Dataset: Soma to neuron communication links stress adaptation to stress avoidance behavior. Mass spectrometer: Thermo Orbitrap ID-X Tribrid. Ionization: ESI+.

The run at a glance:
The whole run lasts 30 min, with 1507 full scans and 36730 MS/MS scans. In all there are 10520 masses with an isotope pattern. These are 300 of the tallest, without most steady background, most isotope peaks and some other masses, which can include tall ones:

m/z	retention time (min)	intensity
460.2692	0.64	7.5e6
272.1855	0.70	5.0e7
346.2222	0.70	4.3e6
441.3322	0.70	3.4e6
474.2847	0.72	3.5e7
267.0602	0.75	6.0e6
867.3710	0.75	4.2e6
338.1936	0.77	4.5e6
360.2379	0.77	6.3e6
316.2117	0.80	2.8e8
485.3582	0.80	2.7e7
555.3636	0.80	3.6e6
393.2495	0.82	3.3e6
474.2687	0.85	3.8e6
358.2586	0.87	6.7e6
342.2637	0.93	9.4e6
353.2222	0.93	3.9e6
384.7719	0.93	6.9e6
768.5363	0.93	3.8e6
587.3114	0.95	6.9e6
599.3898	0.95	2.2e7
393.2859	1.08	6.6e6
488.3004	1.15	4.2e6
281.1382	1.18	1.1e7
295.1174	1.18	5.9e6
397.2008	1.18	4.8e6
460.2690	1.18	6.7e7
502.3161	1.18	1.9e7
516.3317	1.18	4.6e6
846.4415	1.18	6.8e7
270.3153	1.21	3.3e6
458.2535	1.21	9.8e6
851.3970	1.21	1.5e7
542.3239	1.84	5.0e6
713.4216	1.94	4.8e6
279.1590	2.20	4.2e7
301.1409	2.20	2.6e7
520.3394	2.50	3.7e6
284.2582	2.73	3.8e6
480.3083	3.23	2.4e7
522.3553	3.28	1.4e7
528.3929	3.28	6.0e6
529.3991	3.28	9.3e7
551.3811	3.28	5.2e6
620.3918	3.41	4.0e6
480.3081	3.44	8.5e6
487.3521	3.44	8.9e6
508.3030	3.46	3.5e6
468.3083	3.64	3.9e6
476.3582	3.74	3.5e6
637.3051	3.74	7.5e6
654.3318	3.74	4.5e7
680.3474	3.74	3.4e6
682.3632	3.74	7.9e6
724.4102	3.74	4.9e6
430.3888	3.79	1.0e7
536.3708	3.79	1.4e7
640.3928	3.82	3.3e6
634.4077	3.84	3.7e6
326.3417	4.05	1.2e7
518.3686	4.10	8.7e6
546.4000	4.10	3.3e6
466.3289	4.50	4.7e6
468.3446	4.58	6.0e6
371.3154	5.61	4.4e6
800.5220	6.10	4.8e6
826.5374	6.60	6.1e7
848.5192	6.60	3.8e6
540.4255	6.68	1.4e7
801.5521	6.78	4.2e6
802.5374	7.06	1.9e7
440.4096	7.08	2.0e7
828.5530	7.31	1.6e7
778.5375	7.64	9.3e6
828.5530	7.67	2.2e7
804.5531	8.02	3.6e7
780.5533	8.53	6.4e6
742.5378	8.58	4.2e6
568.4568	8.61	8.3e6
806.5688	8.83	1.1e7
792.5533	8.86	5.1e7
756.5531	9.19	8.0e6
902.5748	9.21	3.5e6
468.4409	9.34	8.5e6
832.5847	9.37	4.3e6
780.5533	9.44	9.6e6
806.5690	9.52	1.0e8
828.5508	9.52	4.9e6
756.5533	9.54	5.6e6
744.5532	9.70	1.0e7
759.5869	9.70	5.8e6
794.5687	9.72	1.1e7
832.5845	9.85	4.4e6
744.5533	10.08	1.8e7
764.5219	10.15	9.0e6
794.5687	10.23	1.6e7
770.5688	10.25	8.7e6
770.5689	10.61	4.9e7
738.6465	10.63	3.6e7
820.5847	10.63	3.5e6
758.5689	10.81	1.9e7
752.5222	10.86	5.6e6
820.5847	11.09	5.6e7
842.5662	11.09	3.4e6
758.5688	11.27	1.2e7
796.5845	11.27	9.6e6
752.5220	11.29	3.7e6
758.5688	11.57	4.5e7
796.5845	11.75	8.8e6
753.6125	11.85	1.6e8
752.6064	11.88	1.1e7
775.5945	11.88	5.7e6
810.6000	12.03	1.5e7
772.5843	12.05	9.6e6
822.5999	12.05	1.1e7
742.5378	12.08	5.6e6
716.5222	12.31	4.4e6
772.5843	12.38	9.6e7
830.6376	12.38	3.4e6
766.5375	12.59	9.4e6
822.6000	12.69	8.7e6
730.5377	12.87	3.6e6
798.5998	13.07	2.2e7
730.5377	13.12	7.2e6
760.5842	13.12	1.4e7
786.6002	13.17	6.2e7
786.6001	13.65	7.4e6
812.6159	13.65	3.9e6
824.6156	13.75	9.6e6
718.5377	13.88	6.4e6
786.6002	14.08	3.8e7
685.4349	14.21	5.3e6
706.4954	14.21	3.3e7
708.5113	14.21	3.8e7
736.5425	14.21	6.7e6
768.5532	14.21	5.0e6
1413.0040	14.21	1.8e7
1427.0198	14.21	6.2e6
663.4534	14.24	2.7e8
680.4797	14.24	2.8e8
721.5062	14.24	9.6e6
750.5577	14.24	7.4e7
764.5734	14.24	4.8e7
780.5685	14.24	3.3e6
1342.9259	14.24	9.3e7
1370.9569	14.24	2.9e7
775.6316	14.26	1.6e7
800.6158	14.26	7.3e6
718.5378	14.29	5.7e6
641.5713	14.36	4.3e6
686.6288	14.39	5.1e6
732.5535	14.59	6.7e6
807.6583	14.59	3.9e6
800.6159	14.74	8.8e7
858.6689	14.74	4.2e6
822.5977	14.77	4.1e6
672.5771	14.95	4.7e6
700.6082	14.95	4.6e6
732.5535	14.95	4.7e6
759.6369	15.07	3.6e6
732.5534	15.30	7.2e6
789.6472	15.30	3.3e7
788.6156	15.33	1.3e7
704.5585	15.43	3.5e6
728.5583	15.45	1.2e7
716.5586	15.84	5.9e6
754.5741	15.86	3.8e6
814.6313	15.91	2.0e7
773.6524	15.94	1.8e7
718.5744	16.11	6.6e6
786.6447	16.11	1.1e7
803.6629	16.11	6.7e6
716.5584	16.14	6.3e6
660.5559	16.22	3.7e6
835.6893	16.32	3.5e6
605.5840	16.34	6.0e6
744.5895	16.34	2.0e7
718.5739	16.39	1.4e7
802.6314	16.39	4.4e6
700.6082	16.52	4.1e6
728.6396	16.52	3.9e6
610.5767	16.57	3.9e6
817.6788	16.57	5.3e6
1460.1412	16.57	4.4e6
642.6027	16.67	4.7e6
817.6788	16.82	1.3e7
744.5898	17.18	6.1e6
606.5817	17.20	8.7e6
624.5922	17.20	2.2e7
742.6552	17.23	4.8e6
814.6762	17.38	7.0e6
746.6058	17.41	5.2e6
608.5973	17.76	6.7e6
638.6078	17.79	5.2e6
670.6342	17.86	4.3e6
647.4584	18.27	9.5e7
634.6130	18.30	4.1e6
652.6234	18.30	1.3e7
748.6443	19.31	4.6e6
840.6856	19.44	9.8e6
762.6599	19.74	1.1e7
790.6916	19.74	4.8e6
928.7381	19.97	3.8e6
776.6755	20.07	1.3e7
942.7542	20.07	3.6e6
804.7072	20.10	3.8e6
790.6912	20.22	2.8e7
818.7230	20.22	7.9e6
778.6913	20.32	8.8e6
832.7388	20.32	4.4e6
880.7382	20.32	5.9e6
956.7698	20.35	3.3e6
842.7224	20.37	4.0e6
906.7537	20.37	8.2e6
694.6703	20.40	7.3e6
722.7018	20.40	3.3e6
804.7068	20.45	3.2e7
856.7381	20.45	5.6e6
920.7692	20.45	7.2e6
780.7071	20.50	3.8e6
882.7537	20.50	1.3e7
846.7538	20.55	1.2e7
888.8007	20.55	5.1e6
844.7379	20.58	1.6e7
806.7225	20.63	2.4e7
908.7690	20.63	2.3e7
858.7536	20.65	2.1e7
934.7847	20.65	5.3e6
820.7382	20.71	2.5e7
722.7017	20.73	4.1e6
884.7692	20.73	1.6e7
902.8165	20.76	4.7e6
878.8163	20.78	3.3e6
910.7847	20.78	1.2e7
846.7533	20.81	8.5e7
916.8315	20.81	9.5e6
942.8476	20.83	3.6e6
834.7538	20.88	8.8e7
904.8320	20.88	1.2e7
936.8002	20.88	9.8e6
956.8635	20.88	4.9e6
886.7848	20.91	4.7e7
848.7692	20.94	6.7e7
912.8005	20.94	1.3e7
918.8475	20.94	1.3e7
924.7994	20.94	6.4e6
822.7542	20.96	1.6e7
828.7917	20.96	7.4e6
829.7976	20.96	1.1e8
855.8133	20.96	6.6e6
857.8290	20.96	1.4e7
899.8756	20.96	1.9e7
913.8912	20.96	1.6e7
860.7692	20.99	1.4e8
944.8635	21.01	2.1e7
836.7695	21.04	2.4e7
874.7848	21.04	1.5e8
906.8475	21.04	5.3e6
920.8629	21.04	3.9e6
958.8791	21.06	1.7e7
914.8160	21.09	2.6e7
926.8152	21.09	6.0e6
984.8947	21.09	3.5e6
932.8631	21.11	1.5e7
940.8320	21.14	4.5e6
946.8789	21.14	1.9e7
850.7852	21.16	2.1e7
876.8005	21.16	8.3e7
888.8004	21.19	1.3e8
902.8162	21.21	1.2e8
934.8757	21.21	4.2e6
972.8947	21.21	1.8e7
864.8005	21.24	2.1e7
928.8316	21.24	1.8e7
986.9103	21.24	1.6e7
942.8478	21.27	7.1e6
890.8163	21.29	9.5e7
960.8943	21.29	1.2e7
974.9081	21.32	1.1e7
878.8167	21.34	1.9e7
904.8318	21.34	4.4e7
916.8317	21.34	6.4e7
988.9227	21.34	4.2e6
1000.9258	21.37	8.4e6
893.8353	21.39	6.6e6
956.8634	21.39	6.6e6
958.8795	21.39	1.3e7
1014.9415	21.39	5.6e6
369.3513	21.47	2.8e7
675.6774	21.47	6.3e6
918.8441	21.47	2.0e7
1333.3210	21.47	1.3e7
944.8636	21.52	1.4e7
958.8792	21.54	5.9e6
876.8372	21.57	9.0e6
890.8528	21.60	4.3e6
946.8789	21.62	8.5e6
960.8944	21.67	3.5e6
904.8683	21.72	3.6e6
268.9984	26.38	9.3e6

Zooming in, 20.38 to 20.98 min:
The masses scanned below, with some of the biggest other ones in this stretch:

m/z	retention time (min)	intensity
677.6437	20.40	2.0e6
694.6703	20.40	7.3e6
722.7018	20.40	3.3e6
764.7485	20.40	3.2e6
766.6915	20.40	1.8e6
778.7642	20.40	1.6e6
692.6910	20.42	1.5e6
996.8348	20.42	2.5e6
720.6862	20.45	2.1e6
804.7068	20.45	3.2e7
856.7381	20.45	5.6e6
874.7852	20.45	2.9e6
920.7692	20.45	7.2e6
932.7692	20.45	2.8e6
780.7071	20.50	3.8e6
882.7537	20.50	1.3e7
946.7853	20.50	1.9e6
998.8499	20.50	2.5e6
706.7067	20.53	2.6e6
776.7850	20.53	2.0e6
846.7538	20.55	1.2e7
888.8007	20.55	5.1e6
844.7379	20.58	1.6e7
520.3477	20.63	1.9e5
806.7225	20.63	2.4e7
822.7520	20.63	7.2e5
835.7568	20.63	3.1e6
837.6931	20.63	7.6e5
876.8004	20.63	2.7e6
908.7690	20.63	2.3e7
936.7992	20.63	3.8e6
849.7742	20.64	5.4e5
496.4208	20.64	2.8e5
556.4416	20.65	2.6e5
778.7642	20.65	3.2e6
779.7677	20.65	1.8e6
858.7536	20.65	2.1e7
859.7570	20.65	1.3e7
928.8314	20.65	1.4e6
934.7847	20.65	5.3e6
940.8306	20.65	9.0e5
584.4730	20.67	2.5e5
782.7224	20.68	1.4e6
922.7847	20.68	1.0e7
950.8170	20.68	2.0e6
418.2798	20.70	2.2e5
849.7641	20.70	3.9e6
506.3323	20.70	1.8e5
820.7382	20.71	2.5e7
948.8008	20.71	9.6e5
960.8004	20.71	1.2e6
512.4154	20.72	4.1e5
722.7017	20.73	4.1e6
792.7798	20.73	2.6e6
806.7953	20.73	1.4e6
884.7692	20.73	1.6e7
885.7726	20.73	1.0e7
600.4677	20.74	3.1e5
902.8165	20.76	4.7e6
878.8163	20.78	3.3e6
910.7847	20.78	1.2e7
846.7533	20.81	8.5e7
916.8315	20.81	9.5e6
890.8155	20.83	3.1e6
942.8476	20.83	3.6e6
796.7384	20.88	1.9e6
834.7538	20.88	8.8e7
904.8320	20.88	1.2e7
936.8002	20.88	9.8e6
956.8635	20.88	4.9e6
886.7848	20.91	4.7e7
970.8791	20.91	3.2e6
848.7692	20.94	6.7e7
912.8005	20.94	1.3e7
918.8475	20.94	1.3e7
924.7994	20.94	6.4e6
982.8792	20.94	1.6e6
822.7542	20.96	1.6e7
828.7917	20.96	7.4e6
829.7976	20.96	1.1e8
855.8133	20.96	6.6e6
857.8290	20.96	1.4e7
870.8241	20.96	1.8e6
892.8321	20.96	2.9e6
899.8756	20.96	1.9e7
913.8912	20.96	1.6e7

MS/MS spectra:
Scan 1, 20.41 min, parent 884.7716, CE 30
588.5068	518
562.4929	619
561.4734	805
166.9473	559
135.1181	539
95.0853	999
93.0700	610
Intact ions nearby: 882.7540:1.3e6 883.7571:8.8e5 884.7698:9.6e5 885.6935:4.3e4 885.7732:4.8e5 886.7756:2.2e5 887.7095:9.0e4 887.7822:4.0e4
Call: Best ion formula, uncertain: C56H102NO6+. This scan alone may not settle the call. Confidence 0.82.
Peak assignments: 562.4929 C36H66O4+•; 561.4734 C35H63NO4+•; 95.0853 C7H11+; 93.0700 C7H9+

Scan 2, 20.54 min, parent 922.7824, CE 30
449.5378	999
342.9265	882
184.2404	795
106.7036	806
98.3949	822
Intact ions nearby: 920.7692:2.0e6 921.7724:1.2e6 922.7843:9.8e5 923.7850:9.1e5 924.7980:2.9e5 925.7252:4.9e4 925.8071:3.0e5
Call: Best ion formula, uncertain: C59H104NO6+. This scan alone may not settle the call. Much of the strong signal is not assigned to this ion.

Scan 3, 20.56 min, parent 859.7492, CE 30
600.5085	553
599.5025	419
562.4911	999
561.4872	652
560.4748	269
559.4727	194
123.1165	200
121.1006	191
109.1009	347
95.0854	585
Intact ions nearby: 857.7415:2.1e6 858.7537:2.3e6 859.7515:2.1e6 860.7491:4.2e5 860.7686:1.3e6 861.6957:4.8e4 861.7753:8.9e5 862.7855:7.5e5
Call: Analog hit: TG 51:4 | [M+NH4]+ | delta +0.9952 | +N -CH. That gives C53H95NO6 ([M+NH4]+). The formula is firmer than the structure.
Peak assignments: 600.5085 C39H68O4+•; 599.5025 C39H67O4+; 561.4872 C36H65O4+; 559.4727 C36H63O4+; 123.1165 C9H15+; 121.1006 C9H13+; 109.1009 C8H13+; 95.0854 C7H11+

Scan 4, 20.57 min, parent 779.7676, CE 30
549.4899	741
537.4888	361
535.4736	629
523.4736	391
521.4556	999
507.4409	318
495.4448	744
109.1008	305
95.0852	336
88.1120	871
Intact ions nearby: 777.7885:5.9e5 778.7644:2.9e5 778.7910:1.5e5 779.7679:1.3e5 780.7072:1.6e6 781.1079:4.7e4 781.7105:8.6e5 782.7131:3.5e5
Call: Best ion formula, uncertain: C50H100NO4+. The selected precursor is its M+1 isotope peak.

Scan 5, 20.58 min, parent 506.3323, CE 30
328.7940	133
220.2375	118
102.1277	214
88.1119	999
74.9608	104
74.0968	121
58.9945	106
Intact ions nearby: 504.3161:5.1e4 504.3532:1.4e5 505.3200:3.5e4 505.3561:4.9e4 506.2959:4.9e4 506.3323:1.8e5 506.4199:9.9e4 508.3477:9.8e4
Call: Low-mass fragments fit 102.1277 C6H16N+, 88.1119 C5H14N+. Formula candidates: C25H48NO9+ 0.17.

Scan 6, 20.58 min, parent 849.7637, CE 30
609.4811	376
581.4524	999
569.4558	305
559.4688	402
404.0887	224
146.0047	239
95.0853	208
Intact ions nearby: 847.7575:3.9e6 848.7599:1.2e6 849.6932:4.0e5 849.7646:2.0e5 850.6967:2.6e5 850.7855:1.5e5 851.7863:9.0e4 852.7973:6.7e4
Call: The ion is C52H101N2O6+. This ion alone may not settle the call. Confidence 0.92.
Peak assignments: 609.4811 C35H65N2O6+; 581.4524 C33H61N2O6+; 95.0853 C7H11+

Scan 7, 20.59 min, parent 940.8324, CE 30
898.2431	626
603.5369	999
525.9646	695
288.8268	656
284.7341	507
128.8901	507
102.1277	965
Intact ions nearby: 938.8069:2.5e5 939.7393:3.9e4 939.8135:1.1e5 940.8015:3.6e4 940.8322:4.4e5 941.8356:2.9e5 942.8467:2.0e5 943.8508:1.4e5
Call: Best ion formula, uncertain: C60H110NO6+.

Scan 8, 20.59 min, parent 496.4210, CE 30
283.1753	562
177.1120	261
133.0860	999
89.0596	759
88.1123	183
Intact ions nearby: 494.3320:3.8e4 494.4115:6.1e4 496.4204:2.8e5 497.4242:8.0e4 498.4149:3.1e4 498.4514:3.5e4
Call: Ion C26H58NO7+, likely [M+NH4]+ of C26H54O7; structure open. Confidence 0.91. Class: Organooxygen compounds.
Peak assignments: 283.1753 C12H27O7+

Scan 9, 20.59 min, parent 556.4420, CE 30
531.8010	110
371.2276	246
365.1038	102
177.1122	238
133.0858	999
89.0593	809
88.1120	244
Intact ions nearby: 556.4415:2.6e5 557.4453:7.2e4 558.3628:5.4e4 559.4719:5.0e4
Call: The ion is C28H62NO9+. Confidence 1.00. Class: Organooxygen compounds.
Peak assignments: 371.2276 C16H35O9+; 177.1122 C8H17O4+; 133.0858 C6H13O3+; 89.0593 C4H9O2+

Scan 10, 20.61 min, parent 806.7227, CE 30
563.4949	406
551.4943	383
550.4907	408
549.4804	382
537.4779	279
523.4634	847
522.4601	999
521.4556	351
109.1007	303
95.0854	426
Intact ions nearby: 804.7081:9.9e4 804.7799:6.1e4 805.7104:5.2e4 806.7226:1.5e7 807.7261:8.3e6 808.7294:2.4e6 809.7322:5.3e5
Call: The ion is C50H96NO6+.

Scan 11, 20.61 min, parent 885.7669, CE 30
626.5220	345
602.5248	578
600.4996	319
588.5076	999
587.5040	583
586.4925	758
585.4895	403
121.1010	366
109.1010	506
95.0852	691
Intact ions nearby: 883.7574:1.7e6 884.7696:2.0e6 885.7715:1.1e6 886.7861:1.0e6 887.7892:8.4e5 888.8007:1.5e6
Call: Best ion formula, uncertain: C55H101N2O6+. This ion alone may not settle the call. Confidence 0.83.
Peak assignments: 602.5248 C39H70O4+•; 587.5040 C38H67O4+; 121.1010 C9H13+; 109.1010 C8H13+; 95.0852 C7H11+

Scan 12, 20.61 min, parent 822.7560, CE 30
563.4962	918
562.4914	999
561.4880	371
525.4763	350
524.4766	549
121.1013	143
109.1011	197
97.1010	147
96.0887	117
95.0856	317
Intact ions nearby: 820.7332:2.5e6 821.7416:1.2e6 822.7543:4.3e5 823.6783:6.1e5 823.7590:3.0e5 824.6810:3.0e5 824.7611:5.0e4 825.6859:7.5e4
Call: Best ion formula, uncertain: C51H100NO6+.

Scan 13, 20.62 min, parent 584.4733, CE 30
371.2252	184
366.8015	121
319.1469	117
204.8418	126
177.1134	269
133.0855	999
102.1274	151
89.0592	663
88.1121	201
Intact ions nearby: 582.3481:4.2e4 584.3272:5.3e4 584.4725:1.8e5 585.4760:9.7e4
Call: The ion is C30H66NO9+. Confidence 0.97. Class: Organooxygen compounds.
Peak assignments: 133.0855 C6H13O3+; 89.0592 C4H9O2+

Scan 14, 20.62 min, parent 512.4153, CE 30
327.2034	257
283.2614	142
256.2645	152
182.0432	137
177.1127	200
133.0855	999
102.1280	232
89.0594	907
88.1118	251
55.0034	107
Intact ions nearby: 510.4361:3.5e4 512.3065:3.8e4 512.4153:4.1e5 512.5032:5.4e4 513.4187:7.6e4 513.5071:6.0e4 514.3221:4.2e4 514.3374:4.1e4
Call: The ion is C26H58NO8+. Confidence 0.99. Class: Organooxygen compounds.
Peak assignments: 177.1127 C8H17O4+; 133.0855 C6H13O3+; 89.0594 C4H9O2+

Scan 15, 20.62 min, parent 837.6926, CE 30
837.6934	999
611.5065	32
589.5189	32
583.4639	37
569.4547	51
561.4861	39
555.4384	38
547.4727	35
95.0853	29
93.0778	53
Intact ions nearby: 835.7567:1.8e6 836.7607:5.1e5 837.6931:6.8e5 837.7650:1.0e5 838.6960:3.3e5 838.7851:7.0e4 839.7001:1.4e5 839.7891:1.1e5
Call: The ion is C52H94NaO6+. Confidence 0.96. Class: Glycerolipids.
Peak assignments: 837.6934 precursor; 589.5189 C38H69O4+; 569.4547 C37H61O4+; 561.4861 C36H65O4+; 547.4727 C35H63O4+; 95.0853 C7H11+

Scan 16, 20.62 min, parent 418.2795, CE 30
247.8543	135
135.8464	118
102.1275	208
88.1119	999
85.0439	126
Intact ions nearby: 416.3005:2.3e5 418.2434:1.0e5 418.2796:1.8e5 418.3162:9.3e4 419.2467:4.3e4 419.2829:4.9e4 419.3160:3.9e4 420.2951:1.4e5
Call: Best ion formula, uncertain: C21H40NO7+. This ion alone may not settle the call. Confidence 0.72. The spectrum may be mixed.
Peak assignments: 102.1275 C6H16N+; 88.1119 C5H14N+

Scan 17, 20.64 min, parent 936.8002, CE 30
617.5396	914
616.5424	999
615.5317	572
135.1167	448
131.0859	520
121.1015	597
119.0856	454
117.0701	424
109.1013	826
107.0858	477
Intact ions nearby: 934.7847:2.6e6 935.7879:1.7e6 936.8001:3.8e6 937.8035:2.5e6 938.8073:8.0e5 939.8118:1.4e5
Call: The ion is C60H106NO6+. Confidence 0.99. Class: Glycerolipids.
Peak assignments: 616.5424 C43H70NO+; 615.5317 C40H71O4+; 135.1167 C10H15+; 131.0859 C10H11+; 121.1015 C9H13+; 119.0856 C9H11+; 117.0701 C9H9+; 109.1013 C8H13+; 107.0858 C8H11+

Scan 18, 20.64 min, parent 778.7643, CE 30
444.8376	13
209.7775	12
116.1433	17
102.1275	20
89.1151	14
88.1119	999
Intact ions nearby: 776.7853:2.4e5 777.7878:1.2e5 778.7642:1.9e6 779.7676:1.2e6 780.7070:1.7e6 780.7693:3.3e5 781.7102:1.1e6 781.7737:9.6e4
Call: Best ion formula, uncertain: C50H100NO4+. This scan alone may not settle the call. Confidence 0.70.

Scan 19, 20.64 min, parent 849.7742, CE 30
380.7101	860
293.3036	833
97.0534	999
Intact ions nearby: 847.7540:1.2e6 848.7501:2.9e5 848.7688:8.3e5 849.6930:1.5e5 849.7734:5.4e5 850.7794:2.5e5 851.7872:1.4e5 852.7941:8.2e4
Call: Best ion formula, uncertain: C53H102NO6+. The selected precursor is its M+1 isotope peak.

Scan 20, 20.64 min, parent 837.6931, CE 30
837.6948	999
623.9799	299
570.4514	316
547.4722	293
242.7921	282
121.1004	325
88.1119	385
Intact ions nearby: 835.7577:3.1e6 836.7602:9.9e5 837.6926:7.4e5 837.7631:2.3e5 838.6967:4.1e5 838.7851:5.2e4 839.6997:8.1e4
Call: The ion is C52H94NaO6+. This scan alone may not settle the call.

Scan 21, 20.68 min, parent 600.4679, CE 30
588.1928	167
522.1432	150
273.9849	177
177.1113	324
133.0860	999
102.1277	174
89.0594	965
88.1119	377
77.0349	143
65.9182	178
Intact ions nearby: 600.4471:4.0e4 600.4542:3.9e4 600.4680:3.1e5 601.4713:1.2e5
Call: The ion is C30H66NO10+. Confidence 0.90. Class: Organooxygen compounds.
Peak assignments: 177.1113 C8H17O4+; 133.0860 C6H13O3+; 89.0594 C4H9O2+

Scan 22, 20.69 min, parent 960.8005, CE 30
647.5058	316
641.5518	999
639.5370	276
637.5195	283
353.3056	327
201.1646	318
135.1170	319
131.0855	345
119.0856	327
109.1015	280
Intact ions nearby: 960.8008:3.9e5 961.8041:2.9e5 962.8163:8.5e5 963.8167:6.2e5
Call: The ion is C62H106NO6+. Confidence 1.00. Class: Glycerolipids.
Peak assignments: 641.5518 C45H71NO+•; 639.5370 C45H69NO+•; 637.5195 C42H69O4+; 135.1170 C10H15+; 131.0855 C10H11+; 119.0856 C9H11+; 109.1015 C8H13+

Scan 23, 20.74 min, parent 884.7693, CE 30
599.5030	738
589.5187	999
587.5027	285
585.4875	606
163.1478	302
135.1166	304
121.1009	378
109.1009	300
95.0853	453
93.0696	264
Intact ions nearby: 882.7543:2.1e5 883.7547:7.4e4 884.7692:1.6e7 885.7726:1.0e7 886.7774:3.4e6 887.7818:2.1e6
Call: Lipid: TG 53:5 (C56H98O6, [M+NH4]+). Only the total of carbons and double bonds is known.
Peak assignments: 599.5030 C39H67O4+; 589.5187 C38H69O4+; 587.5027 C38H67O4+; 585.4875 C38H65O4+; 163.1478 C12H19+; 135.1166 C10H15+; 121.1009 C9H13+; 109.1009 C8H13+; 95.0853 C7H11+; 93.0696 C7H9+

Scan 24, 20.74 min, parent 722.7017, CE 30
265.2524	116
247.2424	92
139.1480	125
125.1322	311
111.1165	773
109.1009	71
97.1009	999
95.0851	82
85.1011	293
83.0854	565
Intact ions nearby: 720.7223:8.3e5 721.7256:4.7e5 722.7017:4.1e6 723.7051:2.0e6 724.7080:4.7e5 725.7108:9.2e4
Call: Best ion formula, uncertain: C46H92NO4+. Confidence 0.85.
Peak assignments: 265.2524 C18H33O+; 247.2424 C18H31+; 139.1480 C10H19+; 125.1322 C9H17+; 111.1165 C8H15+; 109.1009 C8H13+; 97.1009 C7H13+; 95.0851 C7H11+; 85.1011 C6H13+; 83.0854 C6H11+

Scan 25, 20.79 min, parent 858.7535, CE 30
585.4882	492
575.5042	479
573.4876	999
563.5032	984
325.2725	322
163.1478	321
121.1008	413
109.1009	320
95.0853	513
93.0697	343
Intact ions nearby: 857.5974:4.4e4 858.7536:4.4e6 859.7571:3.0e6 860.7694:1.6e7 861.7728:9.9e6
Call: [M+NH4]+ of TG 51:4, C54H96O6 (rule-based lipid annotation).
Peak assignments: 585.4882 C38H65O4+; 573.4876 C37H65O4+; 563.5032 C36H67O4+; 325.2725 C20H37O3+; 163.1478 C12H19+; 121.1008 C9H13+; 109.1009 C8H13+; 95.0853 C7H11+; 93.0697 C7H9+

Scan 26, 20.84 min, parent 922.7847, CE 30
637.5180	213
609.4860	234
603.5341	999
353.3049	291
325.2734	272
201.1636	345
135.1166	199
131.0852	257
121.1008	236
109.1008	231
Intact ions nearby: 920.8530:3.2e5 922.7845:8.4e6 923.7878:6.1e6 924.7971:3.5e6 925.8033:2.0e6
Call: Lipid: TG 56:7 (C59H100O6, [M+NH4]+). Only the total of carbons and double bonds is known.
Peak assignments: 637.5180 C42H69O4+; 609.4860 C40H65O4+; 603.5341 C39H71O4+; 353.3049 C22H41O3+; 325.2734 C20H37O3+; 201.1636 C15H21+; 135.1166 C10H15+; 131.0852 C10H11+; 121.1008 C9H13+; 109.1008 C8H13+

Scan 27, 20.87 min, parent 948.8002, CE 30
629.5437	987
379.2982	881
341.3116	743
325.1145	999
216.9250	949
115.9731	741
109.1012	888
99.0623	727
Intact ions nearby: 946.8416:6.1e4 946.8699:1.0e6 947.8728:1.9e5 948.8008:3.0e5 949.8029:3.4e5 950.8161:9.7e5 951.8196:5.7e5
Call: Best ion formula, uncertain: C61H106NO6+.

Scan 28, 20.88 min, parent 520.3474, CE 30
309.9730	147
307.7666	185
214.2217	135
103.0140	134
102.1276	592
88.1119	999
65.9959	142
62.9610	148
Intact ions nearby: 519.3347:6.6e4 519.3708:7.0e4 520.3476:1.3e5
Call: Low-mass fragments fit 102.1276 C6H16N+, 88.1119 C5H14N+. Formula candidates: C26H50NO9+ 0.19.

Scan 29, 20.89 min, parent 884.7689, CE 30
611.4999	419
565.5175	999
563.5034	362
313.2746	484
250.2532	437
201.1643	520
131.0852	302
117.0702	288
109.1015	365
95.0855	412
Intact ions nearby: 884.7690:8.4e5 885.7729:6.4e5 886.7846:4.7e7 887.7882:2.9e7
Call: The ion is C56H102NO6+. Confidence 0.99. Class: Glycerolipids.
Peak assignments: 565.5175 C36H69O4+; 563.5034 C36H67O4+; 250.2532 C17H32N+; 201.1643 C15H21+; 131.0852 C10H11+; 117.0702 C9H9+; 109.1015 C8H13+; 95.0855 C7H11+

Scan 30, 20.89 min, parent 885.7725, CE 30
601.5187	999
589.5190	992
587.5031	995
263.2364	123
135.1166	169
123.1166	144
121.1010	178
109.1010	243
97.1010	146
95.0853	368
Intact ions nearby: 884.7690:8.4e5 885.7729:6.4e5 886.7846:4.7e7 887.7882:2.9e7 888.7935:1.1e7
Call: Best ion formula, uncertain: C56H102NO6+.

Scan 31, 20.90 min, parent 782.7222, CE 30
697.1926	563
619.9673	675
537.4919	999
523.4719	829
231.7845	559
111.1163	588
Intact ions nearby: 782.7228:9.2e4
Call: Lipid: TG 45:0 (C48H92O6, [M+NH4]+).
Peak assignments: 523.4719 C33H63O4+; 111.1163 C8H15+

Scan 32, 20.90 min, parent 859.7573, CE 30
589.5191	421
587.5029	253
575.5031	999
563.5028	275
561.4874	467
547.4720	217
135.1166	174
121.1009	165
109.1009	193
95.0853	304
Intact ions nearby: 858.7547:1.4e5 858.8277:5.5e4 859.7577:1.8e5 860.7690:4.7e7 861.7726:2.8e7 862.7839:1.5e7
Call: Best ion formula, uncertain: C54H100NO6+.

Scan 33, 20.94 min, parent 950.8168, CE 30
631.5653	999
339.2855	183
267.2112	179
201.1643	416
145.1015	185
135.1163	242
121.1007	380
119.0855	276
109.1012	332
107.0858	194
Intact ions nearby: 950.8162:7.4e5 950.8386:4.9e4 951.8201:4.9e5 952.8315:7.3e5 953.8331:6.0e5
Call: Ion C61H108NO6+, likely [M+NH4]+ of C61H104O6; structure open. Confidence 1.00. Class: Glycerolipids.
Peak assignments: 631.5653 C41H75O4+; 267.2112 C20H27+; 201.1643 C15H21+; 145.1015 C11H13+; 135.1163 C10H15+; 121.1007 C9H13+; 119.0855 C9H11+; 109.1012 C8H13+; 107.0858 C8H11+

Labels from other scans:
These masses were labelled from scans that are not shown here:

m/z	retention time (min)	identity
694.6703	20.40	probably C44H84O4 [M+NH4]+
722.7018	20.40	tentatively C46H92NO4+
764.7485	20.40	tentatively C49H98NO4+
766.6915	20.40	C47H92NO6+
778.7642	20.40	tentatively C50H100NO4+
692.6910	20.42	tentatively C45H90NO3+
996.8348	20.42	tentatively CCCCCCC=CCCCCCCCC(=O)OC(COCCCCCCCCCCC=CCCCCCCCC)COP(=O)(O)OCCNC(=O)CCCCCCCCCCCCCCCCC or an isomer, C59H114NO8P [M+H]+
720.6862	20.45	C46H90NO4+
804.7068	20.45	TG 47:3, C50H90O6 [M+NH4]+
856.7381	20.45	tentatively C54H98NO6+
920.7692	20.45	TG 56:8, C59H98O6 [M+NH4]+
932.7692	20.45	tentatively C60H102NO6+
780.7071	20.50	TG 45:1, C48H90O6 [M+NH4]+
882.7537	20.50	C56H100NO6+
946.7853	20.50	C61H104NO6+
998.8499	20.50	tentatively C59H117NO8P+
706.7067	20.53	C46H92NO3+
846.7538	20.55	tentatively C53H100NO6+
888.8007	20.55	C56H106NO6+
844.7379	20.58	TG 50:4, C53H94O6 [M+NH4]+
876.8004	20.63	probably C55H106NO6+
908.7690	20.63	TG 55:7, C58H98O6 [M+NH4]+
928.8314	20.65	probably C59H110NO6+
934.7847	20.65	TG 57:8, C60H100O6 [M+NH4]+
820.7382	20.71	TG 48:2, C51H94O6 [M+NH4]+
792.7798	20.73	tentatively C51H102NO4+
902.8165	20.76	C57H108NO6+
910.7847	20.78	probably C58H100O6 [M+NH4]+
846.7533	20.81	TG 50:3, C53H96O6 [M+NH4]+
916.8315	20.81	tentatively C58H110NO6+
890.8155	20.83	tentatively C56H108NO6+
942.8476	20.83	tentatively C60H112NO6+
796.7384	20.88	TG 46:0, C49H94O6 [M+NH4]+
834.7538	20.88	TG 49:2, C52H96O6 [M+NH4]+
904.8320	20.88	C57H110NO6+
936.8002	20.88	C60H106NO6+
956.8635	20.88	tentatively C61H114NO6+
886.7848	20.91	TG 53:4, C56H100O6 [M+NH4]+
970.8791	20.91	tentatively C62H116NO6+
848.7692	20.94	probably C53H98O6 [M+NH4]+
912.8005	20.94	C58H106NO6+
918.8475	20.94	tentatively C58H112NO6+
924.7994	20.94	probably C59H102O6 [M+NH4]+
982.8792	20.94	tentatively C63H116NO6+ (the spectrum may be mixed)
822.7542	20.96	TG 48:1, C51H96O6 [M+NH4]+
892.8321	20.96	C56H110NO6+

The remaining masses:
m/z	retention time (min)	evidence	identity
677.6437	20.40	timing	probably [M+H]+ of the molecule that gives 694.6703 (C44H84O4)
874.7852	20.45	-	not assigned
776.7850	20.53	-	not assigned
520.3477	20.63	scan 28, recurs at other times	not assigned (perhaps background, or a peak's tail)
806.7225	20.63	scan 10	probably C50H96NO6+
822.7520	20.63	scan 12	tentatively C51H100NO6+
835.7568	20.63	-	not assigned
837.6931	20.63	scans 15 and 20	C52H94NaO6+
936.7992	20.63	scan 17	C60H106NO6+
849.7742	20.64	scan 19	perhaps an isotope peak of C53H102NO6+
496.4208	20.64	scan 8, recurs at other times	probably C26H54O7 [M+NH4]+ (perhaps background, or a peak's tail)
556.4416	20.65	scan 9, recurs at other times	C28H62NO9+ (perhaps background, or a peak's tail)
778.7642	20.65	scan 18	tentatively C50H100NO4+
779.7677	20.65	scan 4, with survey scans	probably an isotope peak of 778.7642
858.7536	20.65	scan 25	TG 51:4, C54H96O6 [M+NH4]+
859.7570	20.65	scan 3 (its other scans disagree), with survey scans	probably an isotope peak of 858.7536, and not the ion that its scan alone suggests
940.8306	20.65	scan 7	tentatively C60H110NO6+
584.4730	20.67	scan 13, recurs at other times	C30H66NO9+ (perhaps background, or a peak's tail)
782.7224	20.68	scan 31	TG 45:0, C48H92O6 [M+NH4]+
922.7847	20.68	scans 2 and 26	TG 56:7, C59H100O6 [M+NH4]+
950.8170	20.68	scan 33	probably C61H104O6 [M+NH4]+
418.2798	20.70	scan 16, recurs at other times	tentatively C21H40NO7+ (the spectrum may be mixed) (perhaps background, or a peak's tail)
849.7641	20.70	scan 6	probably C52H101N2O6+
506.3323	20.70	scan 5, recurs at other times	not assigned (perhaps background, or a peak's tail)
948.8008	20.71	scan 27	tentatively C61H106NO6+
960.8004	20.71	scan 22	C62H106NO6+
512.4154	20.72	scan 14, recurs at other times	C26H58NO8+ (perhaps background, or a peak's tail)
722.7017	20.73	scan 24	tentatively C46H92NO4+
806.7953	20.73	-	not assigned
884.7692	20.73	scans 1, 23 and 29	TG 53:5, C56H98O6 [M+NH4]+
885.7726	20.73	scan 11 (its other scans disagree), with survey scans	probably an isotope peak of 884.7692, and not the ion that its scan alone suggests
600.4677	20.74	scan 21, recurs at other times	C30H66NO10+ (perhaps background, or a peak's tail)
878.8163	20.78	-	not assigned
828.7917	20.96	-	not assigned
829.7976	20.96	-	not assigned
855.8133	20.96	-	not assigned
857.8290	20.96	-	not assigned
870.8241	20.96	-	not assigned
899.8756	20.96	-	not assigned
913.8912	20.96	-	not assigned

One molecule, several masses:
- At 20.40 min, 2 masses probably come from one molecule, C44H84O4: 694.6703 [M+NH4]+ and 677.6437 [M+H]+.